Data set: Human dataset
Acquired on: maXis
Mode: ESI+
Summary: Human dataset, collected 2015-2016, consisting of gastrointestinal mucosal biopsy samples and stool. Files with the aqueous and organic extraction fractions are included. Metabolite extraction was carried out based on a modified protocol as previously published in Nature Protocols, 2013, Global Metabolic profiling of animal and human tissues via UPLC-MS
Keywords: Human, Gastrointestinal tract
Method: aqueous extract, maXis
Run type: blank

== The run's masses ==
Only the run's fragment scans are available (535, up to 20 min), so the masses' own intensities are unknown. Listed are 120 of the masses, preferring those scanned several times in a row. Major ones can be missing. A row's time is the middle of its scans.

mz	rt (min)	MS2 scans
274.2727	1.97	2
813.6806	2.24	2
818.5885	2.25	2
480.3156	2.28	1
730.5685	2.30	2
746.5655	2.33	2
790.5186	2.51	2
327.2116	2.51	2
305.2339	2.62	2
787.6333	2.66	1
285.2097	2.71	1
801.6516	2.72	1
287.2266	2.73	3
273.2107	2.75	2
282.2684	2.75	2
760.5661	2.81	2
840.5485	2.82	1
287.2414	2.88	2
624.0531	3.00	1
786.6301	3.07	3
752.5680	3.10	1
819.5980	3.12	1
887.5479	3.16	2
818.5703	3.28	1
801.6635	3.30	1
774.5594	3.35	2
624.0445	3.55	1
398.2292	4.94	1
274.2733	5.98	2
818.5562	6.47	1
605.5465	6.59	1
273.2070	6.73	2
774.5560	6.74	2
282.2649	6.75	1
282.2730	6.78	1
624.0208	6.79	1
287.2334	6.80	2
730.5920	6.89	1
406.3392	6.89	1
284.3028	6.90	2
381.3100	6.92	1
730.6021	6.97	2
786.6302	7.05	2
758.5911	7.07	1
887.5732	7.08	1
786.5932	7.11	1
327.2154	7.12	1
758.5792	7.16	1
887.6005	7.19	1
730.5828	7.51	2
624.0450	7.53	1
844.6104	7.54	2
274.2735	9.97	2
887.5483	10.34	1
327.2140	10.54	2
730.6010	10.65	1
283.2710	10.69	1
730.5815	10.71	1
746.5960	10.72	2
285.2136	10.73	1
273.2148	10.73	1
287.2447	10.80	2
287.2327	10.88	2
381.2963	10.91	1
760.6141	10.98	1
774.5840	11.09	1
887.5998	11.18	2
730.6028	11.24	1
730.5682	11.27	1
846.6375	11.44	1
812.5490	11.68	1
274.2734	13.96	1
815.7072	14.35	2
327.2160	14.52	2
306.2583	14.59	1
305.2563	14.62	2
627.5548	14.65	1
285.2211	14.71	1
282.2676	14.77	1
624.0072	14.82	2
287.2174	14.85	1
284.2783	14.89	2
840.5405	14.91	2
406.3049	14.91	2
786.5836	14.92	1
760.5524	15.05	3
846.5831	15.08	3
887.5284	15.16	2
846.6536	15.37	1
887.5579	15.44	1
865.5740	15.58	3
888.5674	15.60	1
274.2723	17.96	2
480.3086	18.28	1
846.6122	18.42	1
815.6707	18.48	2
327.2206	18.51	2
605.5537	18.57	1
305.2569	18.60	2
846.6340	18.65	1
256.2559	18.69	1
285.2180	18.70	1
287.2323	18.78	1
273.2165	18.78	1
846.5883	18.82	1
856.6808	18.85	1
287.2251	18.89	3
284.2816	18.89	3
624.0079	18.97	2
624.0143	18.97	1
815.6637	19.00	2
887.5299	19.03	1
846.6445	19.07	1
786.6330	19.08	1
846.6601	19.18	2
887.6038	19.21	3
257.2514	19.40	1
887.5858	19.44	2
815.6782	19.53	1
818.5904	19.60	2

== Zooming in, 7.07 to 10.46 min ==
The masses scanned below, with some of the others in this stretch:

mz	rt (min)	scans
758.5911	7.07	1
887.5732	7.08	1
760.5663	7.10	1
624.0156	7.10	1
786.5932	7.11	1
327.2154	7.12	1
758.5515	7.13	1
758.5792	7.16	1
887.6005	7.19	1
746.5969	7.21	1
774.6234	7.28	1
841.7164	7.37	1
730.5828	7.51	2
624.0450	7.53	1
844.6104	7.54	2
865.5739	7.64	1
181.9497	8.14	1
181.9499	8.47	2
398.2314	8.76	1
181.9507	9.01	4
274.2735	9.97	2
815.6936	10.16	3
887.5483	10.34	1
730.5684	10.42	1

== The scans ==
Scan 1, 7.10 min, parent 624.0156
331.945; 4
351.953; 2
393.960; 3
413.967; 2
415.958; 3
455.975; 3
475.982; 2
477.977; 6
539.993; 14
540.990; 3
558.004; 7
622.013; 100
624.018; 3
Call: Likely inorganic or metal-containing ion.

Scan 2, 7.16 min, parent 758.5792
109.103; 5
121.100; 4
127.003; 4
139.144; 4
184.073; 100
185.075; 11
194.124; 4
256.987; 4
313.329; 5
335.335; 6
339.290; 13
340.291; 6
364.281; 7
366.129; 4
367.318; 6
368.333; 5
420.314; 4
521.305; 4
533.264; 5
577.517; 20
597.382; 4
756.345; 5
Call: A weak lead: SM 36:4;O3, C41H77N2O7P, [M+NH4]+.
Peaks:
121.100 = C9H13+
127.003 = C5H3O4+
367.318 = C23H43O3+
368.333 = C26H42N+

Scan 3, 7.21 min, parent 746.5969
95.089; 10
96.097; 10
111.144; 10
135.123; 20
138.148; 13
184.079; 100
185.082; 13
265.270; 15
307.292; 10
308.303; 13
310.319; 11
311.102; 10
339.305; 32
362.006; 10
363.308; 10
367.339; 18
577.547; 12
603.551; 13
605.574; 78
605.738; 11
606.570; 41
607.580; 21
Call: Losses from the precursor: C2H8NO4P to 605.574. No formula scored well. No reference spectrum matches.

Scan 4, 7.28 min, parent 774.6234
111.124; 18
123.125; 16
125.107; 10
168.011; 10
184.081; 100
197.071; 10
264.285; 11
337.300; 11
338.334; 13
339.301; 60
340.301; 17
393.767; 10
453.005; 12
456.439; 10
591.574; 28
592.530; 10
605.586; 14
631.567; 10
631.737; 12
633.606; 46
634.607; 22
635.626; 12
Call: Losses from the precursor: C2H8NO4P to 633.606. By mass alone: 125.107 C7H13N2+. No formula scored well. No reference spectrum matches.

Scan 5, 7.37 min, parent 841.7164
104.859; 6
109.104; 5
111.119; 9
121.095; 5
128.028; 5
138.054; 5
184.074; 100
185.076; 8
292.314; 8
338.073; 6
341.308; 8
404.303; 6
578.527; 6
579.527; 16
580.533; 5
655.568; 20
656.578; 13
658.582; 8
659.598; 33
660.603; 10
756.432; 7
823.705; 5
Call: Lipid: SM 44:2;O2 (C49H97N2O6P, [M+H]+). Only the total of carbons and double bonds is known.
Peaks:
138.054 = C7H8NO2+
184.074 = C5H15NO4P+
578.527 = C33H73NO4P+
823.705 = C49H96N2O5P+

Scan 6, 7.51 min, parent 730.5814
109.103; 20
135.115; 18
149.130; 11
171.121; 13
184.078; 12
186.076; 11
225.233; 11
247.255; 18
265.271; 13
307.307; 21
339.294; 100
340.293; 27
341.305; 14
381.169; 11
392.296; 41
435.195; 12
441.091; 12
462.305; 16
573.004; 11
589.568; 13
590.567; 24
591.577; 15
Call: No formula scored well. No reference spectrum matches.

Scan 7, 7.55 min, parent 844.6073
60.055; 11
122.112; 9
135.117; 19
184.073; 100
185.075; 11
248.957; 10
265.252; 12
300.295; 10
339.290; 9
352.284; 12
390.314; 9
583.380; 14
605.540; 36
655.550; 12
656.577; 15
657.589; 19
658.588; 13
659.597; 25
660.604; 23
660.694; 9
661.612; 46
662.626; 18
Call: Likely the lipid PS 40:2 (C46H86NO10P, [M+H]+).
Peaks:
135.117 = C10H15+
184.073 = C5H15NO4P+
265.252 = C18H33O+
339.290 = C21H39O3+
352.284 = C21H38NO3+
655.550 = C39H75O7+
657.589 = C40H82O4P+
658.588 = C39H81NO4P+
659.597 = C43H79O4+
660.604 = C39H83NO4P+
661.612 = C43H81O4+

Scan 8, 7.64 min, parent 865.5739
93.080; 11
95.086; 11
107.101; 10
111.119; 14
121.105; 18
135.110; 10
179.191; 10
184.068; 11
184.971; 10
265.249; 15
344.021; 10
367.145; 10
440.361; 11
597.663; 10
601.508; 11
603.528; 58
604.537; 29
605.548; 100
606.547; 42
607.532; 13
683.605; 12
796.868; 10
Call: A weak lead: PI 36:1, C45H85O13P, [M+H]+.
Peaks:
95.086 = C7H11+
605.548 = C39H73O4+

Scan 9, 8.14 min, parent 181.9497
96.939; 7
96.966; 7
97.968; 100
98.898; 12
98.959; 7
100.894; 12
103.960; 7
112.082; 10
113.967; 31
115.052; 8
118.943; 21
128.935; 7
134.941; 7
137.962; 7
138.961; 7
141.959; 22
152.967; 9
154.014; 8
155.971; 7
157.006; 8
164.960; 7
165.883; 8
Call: Likely inorganic or metal-containing ion. A better scan would help confirm this.

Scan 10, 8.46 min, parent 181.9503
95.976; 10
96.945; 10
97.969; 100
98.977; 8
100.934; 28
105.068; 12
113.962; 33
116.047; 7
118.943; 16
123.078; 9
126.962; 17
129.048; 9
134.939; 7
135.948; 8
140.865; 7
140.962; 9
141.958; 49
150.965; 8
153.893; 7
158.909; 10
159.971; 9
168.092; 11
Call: Likely inorganic or metal-containing ion. A better scan would help confirm this.

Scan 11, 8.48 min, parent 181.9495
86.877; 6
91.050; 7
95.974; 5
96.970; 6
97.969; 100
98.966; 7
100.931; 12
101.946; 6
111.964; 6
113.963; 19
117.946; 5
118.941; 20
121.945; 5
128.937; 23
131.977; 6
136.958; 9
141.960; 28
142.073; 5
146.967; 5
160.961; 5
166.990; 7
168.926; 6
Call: Likely inorganic or metal-containing ion.

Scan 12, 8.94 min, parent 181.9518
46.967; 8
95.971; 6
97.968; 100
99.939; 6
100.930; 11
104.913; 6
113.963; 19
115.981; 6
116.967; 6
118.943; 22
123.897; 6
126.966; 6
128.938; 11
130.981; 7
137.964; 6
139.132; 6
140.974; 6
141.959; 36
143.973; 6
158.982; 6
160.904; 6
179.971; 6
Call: Likely inorganic or metal-containing ion.

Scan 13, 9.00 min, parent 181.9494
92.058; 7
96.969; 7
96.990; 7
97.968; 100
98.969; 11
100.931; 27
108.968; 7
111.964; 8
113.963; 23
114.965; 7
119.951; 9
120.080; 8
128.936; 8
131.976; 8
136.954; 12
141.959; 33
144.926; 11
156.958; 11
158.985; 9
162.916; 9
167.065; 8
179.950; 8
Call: Likely inorganic or metal-containing ion.

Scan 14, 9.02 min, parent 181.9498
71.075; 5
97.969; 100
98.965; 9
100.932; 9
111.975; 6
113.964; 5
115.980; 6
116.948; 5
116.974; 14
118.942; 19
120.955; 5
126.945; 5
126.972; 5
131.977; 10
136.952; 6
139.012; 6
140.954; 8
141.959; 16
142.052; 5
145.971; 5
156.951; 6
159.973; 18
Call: Likely inorganic or metal-containing ion.

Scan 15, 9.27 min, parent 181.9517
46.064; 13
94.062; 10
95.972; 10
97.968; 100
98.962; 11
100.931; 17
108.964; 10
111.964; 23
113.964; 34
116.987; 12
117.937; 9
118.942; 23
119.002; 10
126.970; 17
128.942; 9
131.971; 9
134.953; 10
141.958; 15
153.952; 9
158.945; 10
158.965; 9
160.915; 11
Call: Likely inorganic or metal-containing ion. A better scan would help confirm this.

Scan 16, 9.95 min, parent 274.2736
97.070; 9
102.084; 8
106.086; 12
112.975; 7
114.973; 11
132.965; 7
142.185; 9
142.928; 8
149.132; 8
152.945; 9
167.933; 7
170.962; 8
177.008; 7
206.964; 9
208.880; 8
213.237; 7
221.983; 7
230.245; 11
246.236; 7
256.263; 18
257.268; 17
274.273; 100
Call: Best ion formula, uncertain: C16H36NO2+.

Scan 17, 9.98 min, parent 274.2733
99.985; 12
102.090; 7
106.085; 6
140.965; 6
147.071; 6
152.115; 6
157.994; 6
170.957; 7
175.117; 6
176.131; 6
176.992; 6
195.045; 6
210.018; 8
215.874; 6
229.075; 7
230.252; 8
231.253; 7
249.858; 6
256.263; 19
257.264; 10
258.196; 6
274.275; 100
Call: Best ion formula, uncertain: C16H36NO2+.

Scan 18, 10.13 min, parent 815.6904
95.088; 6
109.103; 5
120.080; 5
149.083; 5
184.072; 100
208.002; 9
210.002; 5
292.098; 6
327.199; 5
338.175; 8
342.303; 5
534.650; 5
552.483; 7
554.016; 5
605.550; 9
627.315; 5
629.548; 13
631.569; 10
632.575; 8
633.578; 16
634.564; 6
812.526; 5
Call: A weak lead: SM 42:1;O2, C47H95N2O6P, [M+H]+. A better scan would help confirm this.
Peaks:
120.080 = C8H10N+
184.072 = C5H15NO4P+
632.575 = C37H79NO4P+

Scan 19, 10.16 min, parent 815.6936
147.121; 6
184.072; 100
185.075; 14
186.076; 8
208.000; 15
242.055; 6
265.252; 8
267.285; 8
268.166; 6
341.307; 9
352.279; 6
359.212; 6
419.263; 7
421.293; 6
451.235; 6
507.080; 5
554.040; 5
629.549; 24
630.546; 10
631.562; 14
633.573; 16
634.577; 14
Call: Fragments are those of a sphingomyelin. Mass fits SM 42:1;O2, C47H95N2O6P, as [M+H]+.
Peaks:
184.072 = C5H15NO4P+
208.000 = C5H7NO6P+
242.055 = C10H13NO4P+
265.252 = C18H33O+
268.166 = C11H27NO4P+

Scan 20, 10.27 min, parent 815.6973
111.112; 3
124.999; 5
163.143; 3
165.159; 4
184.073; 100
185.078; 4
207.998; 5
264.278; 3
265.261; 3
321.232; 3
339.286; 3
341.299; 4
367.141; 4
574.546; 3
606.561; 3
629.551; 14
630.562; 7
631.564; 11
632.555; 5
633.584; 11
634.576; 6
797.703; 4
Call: Level 3: SM 42:1;O2 | C47H95N2O6P | [M+H]+. Only the total of carbons and double bonds is known.
Peaks:
124.999 = C2H6O4P+
184.073 = C5H15NO4P+
207.998 = C5H7NO6P+

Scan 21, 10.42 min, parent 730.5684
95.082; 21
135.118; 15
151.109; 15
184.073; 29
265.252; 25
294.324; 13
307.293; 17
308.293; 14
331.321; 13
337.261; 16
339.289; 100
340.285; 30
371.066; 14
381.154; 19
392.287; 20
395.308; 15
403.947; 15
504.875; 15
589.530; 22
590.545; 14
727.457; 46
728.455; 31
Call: Best ion formula, uncertain: C41H81NO7P+. A better scan would help confirm this.

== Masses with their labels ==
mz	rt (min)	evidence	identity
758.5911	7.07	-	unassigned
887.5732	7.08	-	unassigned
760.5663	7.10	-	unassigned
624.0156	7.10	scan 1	probably an inorganic or metal-containing ion
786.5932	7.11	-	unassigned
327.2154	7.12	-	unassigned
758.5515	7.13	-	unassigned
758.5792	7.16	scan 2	tentatively SM 36:4;O3, C41H77N2O7P [M+NH4]+
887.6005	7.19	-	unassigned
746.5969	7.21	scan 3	unassigned
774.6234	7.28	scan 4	unassigned
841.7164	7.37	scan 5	SM 44:2;O2, C49H97N2O6P [M+H]+
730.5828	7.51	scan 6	unassigned
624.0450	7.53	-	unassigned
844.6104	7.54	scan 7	likely PS 40:2, C46H86NO10P [M+H]+
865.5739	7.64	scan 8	tentatively PI 36:1, C45H85O13P [M+H]+
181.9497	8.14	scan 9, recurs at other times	probably an inorganic or metal-containing ion (perhaps background, or a peak's tail)
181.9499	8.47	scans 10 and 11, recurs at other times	probably an inorganic or metal-containing ion (perhaps background, or a peak's tail)
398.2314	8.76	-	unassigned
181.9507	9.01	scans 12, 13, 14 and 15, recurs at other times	probably an inorganic or metal-containing ion (perhaps background, or a peak's tail)
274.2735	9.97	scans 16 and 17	tentatively C16H36NO2+
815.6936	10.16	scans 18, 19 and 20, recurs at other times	SM 42:1;O2, C47H95N2O6P [M+H]+ (perhaps background, or a peak's tail)
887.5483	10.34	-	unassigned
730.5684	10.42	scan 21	tentatively C41H81NO7P+